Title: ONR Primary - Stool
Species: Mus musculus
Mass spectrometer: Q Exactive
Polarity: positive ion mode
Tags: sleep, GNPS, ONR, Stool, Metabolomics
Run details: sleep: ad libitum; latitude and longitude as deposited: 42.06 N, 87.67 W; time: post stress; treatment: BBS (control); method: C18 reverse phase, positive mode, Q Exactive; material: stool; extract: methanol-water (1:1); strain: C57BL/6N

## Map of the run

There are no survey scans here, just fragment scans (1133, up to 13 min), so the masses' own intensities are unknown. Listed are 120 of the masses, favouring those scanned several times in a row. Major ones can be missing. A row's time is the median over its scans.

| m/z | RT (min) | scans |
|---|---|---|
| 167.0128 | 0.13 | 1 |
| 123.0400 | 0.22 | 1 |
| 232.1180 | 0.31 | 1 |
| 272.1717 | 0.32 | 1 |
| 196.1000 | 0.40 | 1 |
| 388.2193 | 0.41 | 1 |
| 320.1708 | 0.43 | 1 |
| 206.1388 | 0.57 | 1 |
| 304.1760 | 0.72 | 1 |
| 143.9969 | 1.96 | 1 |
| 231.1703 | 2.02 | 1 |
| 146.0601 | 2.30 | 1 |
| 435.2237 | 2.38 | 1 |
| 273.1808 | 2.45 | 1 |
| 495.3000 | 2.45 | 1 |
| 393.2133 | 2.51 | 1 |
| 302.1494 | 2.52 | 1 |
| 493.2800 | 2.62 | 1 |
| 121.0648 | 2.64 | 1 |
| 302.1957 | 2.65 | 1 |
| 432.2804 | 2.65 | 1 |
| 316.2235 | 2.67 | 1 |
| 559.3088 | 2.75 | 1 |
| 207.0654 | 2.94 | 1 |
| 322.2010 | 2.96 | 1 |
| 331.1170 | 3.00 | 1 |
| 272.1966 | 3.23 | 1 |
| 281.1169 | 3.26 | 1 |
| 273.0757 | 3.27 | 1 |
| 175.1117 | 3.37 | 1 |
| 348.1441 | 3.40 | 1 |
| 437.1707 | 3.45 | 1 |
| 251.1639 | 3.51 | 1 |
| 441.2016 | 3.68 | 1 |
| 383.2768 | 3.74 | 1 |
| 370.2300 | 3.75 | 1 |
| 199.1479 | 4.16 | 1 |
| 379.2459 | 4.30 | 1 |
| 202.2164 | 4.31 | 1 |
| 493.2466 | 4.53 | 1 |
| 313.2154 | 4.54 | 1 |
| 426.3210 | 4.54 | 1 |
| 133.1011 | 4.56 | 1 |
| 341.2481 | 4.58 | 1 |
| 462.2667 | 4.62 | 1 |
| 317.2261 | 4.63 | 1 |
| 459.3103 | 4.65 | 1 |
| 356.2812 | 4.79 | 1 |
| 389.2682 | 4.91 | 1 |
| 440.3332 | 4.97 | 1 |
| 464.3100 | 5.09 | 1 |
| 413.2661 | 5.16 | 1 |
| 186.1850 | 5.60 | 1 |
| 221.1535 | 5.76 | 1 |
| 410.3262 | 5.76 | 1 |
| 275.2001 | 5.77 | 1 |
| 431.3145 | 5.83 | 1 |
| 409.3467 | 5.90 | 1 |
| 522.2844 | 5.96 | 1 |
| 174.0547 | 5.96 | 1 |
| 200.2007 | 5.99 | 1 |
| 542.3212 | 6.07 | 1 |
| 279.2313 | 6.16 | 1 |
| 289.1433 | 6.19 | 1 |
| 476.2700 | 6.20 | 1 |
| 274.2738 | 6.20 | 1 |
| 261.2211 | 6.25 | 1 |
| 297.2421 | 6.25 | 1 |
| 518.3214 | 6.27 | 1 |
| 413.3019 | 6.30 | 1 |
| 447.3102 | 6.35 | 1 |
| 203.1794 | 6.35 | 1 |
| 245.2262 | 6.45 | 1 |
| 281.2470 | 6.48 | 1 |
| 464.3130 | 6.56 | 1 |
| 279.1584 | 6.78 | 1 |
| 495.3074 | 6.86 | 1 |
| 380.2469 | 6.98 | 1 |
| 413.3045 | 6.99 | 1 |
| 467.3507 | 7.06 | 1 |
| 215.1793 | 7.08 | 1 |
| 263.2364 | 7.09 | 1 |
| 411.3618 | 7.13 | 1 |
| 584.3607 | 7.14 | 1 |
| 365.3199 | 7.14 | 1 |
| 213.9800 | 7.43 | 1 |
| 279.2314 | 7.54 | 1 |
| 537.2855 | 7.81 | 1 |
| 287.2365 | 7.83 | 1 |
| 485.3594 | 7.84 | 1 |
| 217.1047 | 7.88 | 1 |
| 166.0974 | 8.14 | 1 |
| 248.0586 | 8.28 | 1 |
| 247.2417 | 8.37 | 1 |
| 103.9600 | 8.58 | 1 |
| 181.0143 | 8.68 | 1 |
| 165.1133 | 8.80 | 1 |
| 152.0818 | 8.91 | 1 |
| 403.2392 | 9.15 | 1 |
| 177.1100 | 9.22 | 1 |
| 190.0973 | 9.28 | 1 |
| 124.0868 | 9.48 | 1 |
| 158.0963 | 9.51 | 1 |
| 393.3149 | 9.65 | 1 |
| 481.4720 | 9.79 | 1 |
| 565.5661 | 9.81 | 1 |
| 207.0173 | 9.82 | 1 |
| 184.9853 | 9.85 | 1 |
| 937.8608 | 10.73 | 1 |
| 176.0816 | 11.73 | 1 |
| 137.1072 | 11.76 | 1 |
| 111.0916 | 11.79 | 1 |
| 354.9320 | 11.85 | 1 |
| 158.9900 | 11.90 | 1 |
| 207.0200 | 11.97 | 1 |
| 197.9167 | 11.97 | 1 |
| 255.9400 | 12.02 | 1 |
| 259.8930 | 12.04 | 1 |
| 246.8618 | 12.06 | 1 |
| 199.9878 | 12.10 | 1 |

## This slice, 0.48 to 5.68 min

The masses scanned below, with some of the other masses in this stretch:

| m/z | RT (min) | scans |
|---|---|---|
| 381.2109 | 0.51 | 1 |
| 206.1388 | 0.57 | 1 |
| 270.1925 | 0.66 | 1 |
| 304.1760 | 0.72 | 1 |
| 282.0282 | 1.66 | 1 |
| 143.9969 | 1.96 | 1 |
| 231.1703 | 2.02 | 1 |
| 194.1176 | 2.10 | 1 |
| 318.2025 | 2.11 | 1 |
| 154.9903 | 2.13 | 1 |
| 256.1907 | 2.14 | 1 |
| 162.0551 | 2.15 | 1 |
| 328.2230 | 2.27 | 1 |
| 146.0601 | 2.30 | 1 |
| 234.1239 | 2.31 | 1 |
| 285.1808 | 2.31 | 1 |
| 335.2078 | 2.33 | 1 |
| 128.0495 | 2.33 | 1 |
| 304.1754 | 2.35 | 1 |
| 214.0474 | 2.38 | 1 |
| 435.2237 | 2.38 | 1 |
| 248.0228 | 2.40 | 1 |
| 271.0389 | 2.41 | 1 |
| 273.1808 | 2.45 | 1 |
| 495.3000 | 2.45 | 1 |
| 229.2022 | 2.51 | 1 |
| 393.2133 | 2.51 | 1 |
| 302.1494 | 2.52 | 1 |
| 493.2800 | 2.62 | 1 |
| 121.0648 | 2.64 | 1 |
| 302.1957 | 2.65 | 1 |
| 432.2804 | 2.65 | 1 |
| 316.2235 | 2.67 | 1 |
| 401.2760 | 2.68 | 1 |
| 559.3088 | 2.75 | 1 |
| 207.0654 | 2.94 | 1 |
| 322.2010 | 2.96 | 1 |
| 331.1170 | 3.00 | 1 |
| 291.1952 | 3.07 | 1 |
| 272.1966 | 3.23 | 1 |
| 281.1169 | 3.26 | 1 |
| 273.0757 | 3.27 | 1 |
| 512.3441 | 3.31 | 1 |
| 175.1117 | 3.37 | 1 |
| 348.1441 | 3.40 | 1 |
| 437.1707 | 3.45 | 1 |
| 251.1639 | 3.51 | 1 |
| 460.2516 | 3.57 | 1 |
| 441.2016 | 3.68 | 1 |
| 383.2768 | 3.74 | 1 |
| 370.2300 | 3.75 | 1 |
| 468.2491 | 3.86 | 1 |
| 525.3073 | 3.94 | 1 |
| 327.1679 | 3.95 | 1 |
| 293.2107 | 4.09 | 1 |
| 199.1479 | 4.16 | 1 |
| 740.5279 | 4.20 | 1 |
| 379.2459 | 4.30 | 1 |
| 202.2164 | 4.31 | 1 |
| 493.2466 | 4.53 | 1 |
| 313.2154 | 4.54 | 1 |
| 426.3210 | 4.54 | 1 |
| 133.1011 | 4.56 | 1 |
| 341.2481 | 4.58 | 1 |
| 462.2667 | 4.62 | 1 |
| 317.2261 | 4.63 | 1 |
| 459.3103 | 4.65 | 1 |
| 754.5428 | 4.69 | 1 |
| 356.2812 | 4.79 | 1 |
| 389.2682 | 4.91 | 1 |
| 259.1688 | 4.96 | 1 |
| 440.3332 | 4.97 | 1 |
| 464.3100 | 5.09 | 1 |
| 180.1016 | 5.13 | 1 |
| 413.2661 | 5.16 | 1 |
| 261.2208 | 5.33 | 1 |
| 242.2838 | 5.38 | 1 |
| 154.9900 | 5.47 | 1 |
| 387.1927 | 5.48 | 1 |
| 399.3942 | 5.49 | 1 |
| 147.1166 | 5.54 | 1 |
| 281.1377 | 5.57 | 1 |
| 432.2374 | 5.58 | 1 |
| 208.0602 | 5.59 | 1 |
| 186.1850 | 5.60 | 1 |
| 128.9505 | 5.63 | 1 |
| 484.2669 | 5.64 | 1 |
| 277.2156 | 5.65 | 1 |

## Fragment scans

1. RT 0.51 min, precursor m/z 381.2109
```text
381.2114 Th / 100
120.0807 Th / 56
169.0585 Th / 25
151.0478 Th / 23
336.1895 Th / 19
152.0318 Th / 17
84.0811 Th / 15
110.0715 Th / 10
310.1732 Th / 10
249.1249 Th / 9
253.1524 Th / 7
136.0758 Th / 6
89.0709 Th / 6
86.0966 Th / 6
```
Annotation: C16H30N4NaO5+; most likely C16H30N4O5 as [M+Na]+. No structure assigned.
Peak formulas, by exact mass:
84.0811 C5H10N+
86.0966 C5H12N+
89.0709 C3H9N2O+
110.0715 C5H8N3+
120.0807 C8H10N+
136.0758 C8H10NO+
151.0478 C5H8N2NaO2+
152.0318 C5H7NNaO3+
169.0585 C5H10N2NaO3+
253.1524 C11H22N2NaO3+ loss of C5H8N2O2
310.1732 C13H25N3NaO4+ loss of C3H5NO
336.1895 C15H27N3NaO4+ loss of CH3NO
381.2114 C16H30N4NaO5+ (precursor)

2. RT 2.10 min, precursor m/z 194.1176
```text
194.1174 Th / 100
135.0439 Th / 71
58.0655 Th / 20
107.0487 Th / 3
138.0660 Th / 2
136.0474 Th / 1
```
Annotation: C11H16NO2+; most likely C11H16NO2 as [M]+. No structure assigned.
Peak formulas, by exact mass:
58.0655 C3H8N+ loss of C8H8O2
107.0487 C7H7O+ loss of C4H9NO
135.0439 C8H7O2+ loss of C3H9N
194.1174 C11H16NO2+ (precursor)
Candidates for C11H16NO2 [M]+, with the chance of each:
(4-carboxyphenyl)methyl-trimethylazanium, C[N+](C)(C)Cc1ccc(C(=O)O)cc1, p=0.50
(3-carboxyphenyl)methyl-trimethylazanium, C[N+](C)(C)Cc1cccc(C(=O)O)c1, p=0.06
something else, p=0.44

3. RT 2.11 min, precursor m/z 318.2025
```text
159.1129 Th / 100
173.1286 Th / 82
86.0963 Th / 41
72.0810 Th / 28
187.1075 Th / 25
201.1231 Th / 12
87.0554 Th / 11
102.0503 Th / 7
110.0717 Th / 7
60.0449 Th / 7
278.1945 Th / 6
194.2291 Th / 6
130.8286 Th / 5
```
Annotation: C14H28N3O5+; most likely C14H27N3O5 as [M+H]+. No structure assigned. Likely class: Carboxylic acids and derivatives.
Peak formulas, by exact mass:
60.0449 C2H6NO+
72.0810 C4H10N+
86.0963 C5H12N+
87.0554 C3H7N2O+
110.0717 C5H8N3+
159.1129 C7H15N2O2+ loss of C7H13NO3
173.1286 C8H17N2O2+ loss of C6H11NO3
187.1075 C8H15N2O3+ loss of C6H13NO2
201.1231 C9H17N2O3+ loss of C5H11NO2
Candidates for C14H27N3O5 [M+H]+, with the chance of each:
Ser-Val-Ile, CCC(C)C(NC(=O)C(NC(=O)C(N)CO)C(C)C)C(=O)O, p=0.20
Ser-Val-Leu, CC(C)CC(NC(=O)C(NC(=O)C(N)CO)C(C)C)C(=O)O, p=0.15
Ser-Leu-Val, CC(C)CC(NC(=O)C(N)CO)C(=O)NC(C(=O)O)C(C)C, p=0.07
something else, p=0.58

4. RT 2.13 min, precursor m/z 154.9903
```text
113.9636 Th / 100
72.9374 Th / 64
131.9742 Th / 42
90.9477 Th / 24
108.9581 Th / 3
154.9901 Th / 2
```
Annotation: Reads as inorganic or metal-containing ion.

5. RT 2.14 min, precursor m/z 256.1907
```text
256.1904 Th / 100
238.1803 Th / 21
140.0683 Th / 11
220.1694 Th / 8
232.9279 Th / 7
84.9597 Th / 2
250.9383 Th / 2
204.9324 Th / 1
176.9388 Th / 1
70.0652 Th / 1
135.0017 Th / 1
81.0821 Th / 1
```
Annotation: Best ion formula, uncertain: C14H26NO3+.
Peak formulas, by exact mass:
70.0652 C4H8N+ loss of C10H18O3
220.1694 C14H22NO+ loss of 2 H2O
238.1803 C14H24NO2+ loss of H2O
256.1904 C14H26NO3+ (precursor)

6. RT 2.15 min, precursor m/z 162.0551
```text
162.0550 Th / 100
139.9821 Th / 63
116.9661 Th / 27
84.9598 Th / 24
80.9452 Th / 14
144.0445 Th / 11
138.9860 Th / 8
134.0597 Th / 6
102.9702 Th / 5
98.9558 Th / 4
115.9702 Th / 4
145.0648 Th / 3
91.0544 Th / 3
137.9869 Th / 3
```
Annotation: Reads as magnesium adduct ion (MgC3H12N3OS+).

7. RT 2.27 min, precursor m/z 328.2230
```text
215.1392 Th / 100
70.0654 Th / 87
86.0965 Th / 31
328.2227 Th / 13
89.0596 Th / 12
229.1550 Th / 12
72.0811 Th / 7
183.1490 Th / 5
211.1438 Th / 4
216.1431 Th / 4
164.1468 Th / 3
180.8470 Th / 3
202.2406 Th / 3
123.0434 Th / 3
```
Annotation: C16H30N3O4+; most likely C16H29N3O4 as [M+H]+. No structure assigned.
Peak formulas, by exact mass:
70.0654 C4H8N+
72.0811 C4H10N+
86.0965 C5H12N+
183.1490 C10H19N2O+ loss of C6H11NO3
215.1392 C10H19N2O3+ loss of C6H11NO
229.1550 C11H21N2O3+ loss of C5H9NO
328.2227 C16H30N3O4+ (precursor)
Candidates for C16H29N3O4 [M+H]+, with the chance of each:
Ile-Pro-Val, CCC(C)C(N)C(=O)N1CCCC1C(=O)NC(C(=O)O)C(C)C, p=0.28
Leu-Pro-Val, CC(C)CC(N)C(=O)N1CCCC1C(=O)NC(C(=O)O)C(C)C, p=0.10
CCC(C)C(NC(=O)C1CCCN1C(=O)C(N)C(C)C)C(=O)O, p=0.03
something else, p=0.59

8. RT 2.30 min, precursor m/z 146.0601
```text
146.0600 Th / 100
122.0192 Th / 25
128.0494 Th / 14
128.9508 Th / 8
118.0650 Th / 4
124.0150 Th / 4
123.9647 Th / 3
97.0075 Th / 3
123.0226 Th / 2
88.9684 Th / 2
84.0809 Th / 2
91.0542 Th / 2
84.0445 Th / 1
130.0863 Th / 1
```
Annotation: The ion is C9H8NO+.

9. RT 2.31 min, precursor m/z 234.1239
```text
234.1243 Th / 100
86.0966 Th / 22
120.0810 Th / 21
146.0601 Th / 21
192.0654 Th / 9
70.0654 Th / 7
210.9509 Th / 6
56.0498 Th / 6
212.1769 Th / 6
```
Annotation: C12H16N3O2+; most likely C12H15N3O2 as [M+H]+. No structure assigned. This scan alone may not settle the call.
Peak formulas, by exact mass:
56.0498 C3H6N+ loss of C9H10N2O2
70.0654 C4H8N+ loss of C8H8N2O2
86.0966 C5H12N+ loss of C7H4N2O2
120.0810 C8H10N+ loss of C4H6N2O2
146.0601 C9H8NO+ loss of C3H8N2O
234.1243 C12H16N3O2+ (precursor)

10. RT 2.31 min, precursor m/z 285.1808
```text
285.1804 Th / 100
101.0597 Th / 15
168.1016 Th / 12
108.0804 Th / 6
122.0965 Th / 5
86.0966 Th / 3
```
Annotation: Best ion formula, uncertain: C14H25N2O4+. Another ion of the same compound would help confirm this.
Peak formulas, by exact mass:
86.0966 C5H12N+ loss of C9H13NO4
101.0597 C5H9O2+ loss of C9H16N2O2
108.0804 C7H10N+ loss of C7H15NO4
122.0965 C8H12N+ loss of C6H13NO4
168.1016 C9H14NO2+ loss of C5H11NO2
285.1804 C14H25N2O4+ (precursor)

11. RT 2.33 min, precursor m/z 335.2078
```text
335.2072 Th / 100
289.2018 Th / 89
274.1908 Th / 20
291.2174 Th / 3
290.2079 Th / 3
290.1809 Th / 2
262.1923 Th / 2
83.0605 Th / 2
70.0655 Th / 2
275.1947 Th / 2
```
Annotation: Precursor loses CH2O2 to 289.2018. Ranked ion formulas (unconfirmed): C17H27N4O3+, score 0.85; C16H31O7+, score 0.14. The first would be C17H26N4O3 as [M+H]+. If C17H27N4O3+: fragment formulas: 289.2018 C16H25N4O+, 274.1908 C16H24N3O+.

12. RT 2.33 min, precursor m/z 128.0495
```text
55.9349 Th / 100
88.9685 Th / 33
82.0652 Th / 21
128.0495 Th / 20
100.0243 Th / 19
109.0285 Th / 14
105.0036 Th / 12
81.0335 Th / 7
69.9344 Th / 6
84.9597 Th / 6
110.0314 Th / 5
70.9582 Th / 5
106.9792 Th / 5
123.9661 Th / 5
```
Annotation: The ion is C9H6N+. Another ion of the same compound would help confirm this. Much of the strong signal is not assigned to this ion.

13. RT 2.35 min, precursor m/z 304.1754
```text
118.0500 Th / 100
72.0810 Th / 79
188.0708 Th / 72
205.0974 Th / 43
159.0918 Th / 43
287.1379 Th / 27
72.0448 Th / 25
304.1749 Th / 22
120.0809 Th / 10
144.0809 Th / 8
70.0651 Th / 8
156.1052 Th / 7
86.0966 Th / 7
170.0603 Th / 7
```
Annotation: Best ion formula, uncertain: C14H26NO6+. The call may need more than this one scan.
Peak formulas, by exact mass:
70.0651 C4H8N+
72.0448 C3H6NO+
72.0810 C4H10N+
86.0966 C5H12N+
118.0500 C4H8NO3+ loss of C10H18O3
120.0809 C8H10N+
144.0809 C10H10N+
188.0708 C11H10NO2+
304.1749 C14H26NO6+ (precursor)

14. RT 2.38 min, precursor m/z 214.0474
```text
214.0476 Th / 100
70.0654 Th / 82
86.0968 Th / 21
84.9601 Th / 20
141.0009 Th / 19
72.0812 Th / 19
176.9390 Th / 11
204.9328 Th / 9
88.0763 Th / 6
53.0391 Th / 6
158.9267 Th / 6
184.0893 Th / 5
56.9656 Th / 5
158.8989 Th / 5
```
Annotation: Best ion formula, uncertain: C10H9NNaO3+. Another ion of the same compound would help confirm this.

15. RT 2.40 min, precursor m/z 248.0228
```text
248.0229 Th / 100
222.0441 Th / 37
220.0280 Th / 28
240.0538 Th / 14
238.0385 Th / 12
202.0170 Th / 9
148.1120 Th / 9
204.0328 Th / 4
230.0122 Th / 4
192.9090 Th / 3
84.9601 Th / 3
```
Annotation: Reads as metal adduct ion.

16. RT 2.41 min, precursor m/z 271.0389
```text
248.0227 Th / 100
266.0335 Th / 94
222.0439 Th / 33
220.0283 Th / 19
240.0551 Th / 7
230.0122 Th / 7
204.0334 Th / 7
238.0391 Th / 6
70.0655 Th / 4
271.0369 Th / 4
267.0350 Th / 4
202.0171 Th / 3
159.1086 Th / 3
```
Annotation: Reads as metal adduct ion.

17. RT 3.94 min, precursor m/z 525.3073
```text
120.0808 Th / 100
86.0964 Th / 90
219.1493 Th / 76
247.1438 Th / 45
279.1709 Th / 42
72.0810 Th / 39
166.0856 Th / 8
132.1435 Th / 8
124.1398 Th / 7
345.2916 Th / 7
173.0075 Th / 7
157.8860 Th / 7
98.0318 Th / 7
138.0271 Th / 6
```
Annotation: C29H41N4O5+; most likely C29H40N4O5 as [M+H]+. No structure assigned.
Peak formulas, by exact mass:
72.0810 C4H10N+
86.0964 C5H12N+
120.0808 C8H10N+
166.0856 C9H12NO2+
219.1493 C13H19N2O+
247.1438 C14H19N2O2+
279.1709 C15H23N2O3+
345.2916 C22H37N2O+ loss of C7H4N2O4
Candidates for C29H40N4O5 [M+H]+, with the chance of each:
CC(C)CC(NC(=O)C(NC(=O)C(N)Cc1ccccc1)C(C)C)C(=O)NC(Cc1ccccc1)C(=O)O (in silico), p=0.18
CCC(C)C(NC(=O)C(NC(=O)C(N)Cc1ccccc1)C(C)C)C(=O)NC(Cc1ccccc1)C(=O)O (in silico), p=0.05
something else, p=0.77

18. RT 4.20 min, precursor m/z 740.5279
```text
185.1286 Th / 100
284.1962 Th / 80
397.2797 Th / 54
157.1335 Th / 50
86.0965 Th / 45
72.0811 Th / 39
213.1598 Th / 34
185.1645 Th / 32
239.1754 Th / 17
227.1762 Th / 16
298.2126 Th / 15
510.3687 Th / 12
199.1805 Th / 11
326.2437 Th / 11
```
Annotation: C37H70N7O8+; most likely C37H69N7O8 as [M+H]+. No structure assigned. Likely class: Carboxylic acids and derivatives.
Peak formulas, by exact mass:
72.0811 C4H10N+
86.0965 C5H12N+
157.1335 C8H17N2O+
185.1286 C9H17N2O2+
185.1645 C10H21N2O+
199.1805 C11H23N2O+
213.1598 C11H21N2O2+
227.1762 C12H23N2O2+
239.1754 C13H23N2O2+
284.1962 C14H26N3O3+
298.2126 C15H28N3O3+
326.2437 C17H32N3O3+
510.3687 C28H50N2O6+•

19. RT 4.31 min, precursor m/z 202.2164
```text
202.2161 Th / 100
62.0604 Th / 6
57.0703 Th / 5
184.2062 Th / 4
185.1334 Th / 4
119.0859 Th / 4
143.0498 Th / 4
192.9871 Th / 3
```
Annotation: The ion is C12H28NO+.
Peak formulas, by exact mass:
57.0703 C4H9+ loss of C8H19NO
62.0604 C2H8NO+ loss of C10H20
184.2062 C12H26N+ loss of H2O
202.2161 C12H28NO+ (precursor)

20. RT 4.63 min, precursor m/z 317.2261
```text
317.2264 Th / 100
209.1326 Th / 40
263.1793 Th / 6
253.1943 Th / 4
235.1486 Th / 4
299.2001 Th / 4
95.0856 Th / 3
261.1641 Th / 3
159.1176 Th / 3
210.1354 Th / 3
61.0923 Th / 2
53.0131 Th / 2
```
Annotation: Best ion formula, uncertain: C24H29+.
Peak formulas, by exact mass:
95.0856 C7H11+
159.1176 C12H15+ loss of C12H14
209.1326 C16H17+ loss of C8H12
235.1486 C18H19+ loss of C6H10
253.1943 C19H25+ loss of C5H4
261.1641 C20H21+ loss of C4H8
263.1793 C20H23+ loss of C4H6
317.2264 C24H29+ (precursor)

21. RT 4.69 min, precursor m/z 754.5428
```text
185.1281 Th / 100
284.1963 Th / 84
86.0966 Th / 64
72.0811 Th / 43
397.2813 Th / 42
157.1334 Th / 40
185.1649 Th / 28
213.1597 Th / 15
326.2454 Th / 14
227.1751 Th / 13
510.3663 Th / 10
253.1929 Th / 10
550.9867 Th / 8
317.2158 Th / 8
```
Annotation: C38H72N7O8+; most likely C38H71N7O8 as [M+H]+. No structure assigned.
Peak formulas, by exact mass:
72.0811 C4H10N+
86.0966 C5H12N+
157.1334 C8H17N2O+
185.1281 C9H17N2O2+
185.1649 C10H21N2O+
213.1597 C11H21N2O2+
227.1751 C12H23N2O2+
284.1963 C14H26N3O3+

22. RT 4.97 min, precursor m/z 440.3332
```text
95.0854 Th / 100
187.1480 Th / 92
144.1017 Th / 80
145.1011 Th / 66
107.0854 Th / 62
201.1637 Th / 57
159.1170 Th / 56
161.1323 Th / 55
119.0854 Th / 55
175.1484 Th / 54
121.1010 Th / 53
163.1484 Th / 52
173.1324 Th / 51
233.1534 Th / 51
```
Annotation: Fragments with one fitting formula: 173.1324 C13H17+, 163.1484 C12H19+, 161.1323 C12H17+, 159.1170 C12H15+, 145.1011 C11H13+, 144.1017 C7H14NO2+, 121.1010 C9H13+, 119.0854 C9H11+, 107.0854 C8H11+, 95.0854 C7H11+.

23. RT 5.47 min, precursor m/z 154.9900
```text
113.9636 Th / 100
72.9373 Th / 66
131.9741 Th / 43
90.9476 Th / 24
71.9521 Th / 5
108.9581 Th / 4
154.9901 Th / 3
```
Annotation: Reads as inorganic or metal-containing ion.

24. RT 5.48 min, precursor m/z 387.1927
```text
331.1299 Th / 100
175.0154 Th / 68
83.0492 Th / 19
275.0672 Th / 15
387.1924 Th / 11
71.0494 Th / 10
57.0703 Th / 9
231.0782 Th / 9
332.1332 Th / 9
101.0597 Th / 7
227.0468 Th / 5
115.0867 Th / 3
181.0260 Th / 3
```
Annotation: Best ion formula, uncertain: C21H27N2O5+.
Peak formulas, by exact mass:
57.0703 C4H9+
71.0494 C4H7O+
83.0492 C5H7O+
101.0597 C5H9O2+
275.0672 C13H11N2O5+ loss of C8H16
331.1299 C17H19N2O5+ loss of C4H8
387.1924 C21H27N2O5+ (precursor)

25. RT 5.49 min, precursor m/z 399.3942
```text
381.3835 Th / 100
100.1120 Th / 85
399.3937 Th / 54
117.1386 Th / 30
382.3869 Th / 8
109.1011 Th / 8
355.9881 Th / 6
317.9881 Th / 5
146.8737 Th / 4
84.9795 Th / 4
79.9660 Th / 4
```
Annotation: C24H51N2O2+; most likely C24H50N2O2 as [M+H]+. No structure assigned. Likely class: Fatty Acyls.
Peak formulas, by exact mass:
100.1120 C6H14N+
109.1011 C8H13+
117.1386 C6H17N2+
381.3835 C24H49N2O+ loss of H2O
399.3937 C24H51N2O2+ (precursor)

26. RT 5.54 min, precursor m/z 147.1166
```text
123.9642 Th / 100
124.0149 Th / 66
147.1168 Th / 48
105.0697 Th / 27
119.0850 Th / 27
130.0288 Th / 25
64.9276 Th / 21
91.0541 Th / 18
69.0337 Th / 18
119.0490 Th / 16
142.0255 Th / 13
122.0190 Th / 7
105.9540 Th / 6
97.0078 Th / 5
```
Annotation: Best ion formula, uncertain: C11H15+. Possibly formed in the source. Much of the strong signal is not assigned to this ion.

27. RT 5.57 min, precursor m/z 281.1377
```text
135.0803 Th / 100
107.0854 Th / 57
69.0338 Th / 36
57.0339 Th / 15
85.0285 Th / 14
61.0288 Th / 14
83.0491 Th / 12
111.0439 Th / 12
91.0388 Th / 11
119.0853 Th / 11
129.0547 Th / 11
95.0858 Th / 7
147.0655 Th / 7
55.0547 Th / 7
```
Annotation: The ion is C15H21O5+.
Peak formulas, by exact mass:
55.0547 C4H7+
57.0339 C3H5O+
61.0288 C2H5O2+
69.0338 C4H5O+
83.0491 C5H7O+ loss of C10H14O4
85.0285 C4H5O2+ loss of C11H16O3
91.0388 C3H7O3+ loss of C12H14O2
95.0858 C7H11+ loss of C8H10O5
107.0854 C8H11+ loss of C7H10O5
111.0439 C6H7O2+ loss of C9H14O3
119.0853 C9H11+ loss of C6H10O5
129.0547 C6H9O3+ loss of C9H12O2
135.0803 C9H11O+ loss of C6H10O4
147.0655 C6H11O4+ loss of C9H10O
Candidates for C15H22O6 [M+H-H2O]+, with the chance of each:
Cc1ccc(C2OC(CO)C(O)C(C(O)CO)O2)cc1C, p=0.27
Cc1ccc(C2OCC(O)C(C(O)C(O)CO)O2)cc1C, p=0.09
Cc1ccc(C2OCC(O)C(C(O)C(O)CO)O2)c(C)c1, p=0.07
something else, p=0.57

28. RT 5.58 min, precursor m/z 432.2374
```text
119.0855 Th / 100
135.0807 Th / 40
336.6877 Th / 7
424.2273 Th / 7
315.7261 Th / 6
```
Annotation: Best ion formula, uncertain: C24H34NO6+.
Peak formulas, by exact mass:
119.0855 C9H11+
135.0807 C9H11O+

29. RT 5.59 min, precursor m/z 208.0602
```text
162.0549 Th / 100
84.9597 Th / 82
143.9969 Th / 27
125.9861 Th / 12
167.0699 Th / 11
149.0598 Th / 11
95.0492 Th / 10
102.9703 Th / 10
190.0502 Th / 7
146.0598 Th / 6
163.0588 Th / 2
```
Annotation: C10H10NO4+; most likely C10H9NO4 as [M+H]+. No structure assigned. Much of the strong signal is not assigned to this ion.

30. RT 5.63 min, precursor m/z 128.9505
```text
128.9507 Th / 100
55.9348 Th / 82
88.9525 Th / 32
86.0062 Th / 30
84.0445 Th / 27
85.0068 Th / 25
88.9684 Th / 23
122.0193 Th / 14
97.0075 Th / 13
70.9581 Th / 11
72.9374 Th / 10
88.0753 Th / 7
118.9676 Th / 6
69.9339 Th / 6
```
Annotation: Reads as inorganic or metal-containing ion.

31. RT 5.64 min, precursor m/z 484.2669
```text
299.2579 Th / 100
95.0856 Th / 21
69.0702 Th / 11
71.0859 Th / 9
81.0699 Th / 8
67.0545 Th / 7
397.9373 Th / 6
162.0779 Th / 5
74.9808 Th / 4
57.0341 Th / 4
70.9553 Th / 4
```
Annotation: The ion is C21H43NO9P+. Likely class: Glycerophospholipids.
Peak formulas, by exact mass:
57.0341 C3H5O+
67.0545 C5H7+
69.0702 C5H9+
71.0859 C5H11+
81.0699 C6H9+
95.0856 C7H11+
299.2579 C18H35O3+ loss of C3H8NO6P

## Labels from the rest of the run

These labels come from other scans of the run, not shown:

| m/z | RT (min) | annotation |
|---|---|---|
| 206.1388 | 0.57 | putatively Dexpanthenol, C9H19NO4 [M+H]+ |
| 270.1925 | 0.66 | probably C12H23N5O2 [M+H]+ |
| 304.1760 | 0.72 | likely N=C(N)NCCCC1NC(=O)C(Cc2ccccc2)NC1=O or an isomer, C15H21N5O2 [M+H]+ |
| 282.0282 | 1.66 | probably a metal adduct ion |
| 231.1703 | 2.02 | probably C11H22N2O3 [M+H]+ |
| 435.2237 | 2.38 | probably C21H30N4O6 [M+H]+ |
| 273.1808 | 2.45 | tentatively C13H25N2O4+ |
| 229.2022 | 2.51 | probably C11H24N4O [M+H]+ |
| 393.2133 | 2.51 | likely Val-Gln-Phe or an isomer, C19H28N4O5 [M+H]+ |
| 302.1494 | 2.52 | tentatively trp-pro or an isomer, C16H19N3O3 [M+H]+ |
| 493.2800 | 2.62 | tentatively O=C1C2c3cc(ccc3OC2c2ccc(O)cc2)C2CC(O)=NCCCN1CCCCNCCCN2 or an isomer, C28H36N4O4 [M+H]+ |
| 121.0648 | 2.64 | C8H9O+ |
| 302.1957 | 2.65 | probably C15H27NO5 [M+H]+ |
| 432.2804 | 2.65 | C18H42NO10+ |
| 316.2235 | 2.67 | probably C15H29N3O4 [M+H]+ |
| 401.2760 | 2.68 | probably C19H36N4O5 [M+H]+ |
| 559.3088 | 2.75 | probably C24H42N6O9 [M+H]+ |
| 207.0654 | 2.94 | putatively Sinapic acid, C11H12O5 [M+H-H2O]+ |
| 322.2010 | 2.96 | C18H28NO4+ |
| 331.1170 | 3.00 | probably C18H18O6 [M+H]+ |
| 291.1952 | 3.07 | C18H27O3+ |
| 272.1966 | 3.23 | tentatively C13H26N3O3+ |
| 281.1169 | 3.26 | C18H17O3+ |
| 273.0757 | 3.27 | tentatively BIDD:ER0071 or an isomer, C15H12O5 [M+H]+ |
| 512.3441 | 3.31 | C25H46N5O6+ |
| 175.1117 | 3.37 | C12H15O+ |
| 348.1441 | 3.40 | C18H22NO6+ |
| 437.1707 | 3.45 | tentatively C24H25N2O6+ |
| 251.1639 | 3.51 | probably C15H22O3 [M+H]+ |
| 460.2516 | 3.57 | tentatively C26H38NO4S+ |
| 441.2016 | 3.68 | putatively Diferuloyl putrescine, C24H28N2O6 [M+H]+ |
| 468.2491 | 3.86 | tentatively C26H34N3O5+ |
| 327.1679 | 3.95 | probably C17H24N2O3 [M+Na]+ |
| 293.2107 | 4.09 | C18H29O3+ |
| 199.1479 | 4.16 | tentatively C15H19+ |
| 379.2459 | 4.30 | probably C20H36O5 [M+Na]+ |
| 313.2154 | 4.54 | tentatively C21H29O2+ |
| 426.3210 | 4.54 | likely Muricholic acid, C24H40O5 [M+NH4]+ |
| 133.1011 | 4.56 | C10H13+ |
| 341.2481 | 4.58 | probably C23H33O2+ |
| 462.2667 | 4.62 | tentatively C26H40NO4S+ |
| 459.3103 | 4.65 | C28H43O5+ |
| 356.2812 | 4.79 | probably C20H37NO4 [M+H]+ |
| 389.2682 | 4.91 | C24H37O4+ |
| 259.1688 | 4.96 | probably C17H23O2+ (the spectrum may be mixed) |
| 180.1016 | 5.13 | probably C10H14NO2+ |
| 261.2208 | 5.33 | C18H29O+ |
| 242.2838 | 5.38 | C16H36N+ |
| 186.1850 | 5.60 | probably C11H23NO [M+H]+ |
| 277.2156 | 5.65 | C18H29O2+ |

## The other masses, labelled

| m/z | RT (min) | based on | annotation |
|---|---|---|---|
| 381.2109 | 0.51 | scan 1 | probably C16H30N4O5 [M+Na]+ |
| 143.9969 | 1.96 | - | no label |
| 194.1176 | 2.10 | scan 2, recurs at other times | probably C11H16NO2 [M]+ (perhaps background, or a peak's tail) |
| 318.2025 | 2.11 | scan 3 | probably C14H27N3O5 [M+H]+ |
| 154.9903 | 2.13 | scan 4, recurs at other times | probably an inorganic or metal-containing ion (perhaps background, or a peak's tail) |
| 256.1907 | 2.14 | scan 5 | tentatively C14H26NO3+ |
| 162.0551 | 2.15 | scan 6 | probably a magnesium adduct ion |
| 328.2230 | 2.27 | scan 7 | probably C16H29N3O4 [M+H]+ |
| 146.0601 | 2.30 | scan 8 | probably C9H8NO+ |
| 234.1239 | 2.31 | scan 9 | probably C12H15N3O2 [M+H]+ |
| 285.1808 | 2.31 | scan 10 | tentatively C14H25N2O4+ |
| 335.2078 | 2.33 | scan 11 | no label |
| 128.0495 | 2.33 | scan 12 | probably C9H6N+ (the spectrum may be mixed) |
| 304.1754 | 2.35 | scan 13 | tentatively C14H26NO6+ |
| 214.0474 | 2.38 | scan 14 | tentatively C10H9NNaO3+ |
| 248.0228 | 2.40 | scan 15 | probably a metal adduct ion |
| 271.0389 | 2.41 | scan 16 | probably a metal adduct ion |
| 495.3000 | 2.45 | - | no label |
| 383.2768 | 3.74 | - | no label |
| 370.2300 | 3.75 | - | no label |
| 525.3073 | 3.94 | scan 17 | probably C29H40N4O5 [M+H]+ |
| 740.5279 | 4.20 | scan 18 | probably C37H69N7O8 [M+H]+ |
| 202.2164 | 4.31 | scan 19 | C12H28NO+ |
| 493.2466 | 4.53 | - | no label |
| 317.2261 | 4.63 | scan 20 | tentatively C24H29+ |
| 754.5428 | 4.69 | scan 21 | probably C38H71N7O8 [M+H]+ |
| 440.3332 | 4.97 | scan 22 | no label |
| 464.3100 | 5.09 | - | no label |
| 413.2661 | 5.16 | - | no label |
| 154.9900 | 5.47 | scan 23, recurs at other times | probably an inorganic or metal-containing ion (perhaps background, or a peak's tail) |
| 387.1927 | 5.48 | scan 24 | tentatively C21H27N2O5+ |
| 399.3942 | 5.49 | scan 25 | probably C24H50N2O2 [M+H]+ |
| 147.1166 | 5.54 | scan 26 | tentatively C11H15+ (the spectrum may be mixed) |
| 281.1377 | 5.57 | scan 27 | C15H21O5+ |
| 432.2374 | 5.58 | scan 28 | tentatively C24H34NO6+ |
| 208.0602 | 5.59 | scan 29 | probably C10H9NO4 [M+H]+ (the spectrum may be mixed) |
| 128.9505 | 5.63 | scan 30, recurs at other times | probably an inorganic or metal-containing ion (perhaps background, or a peak's tail) |
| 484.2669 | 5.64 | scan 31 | C21H43NO9P+ |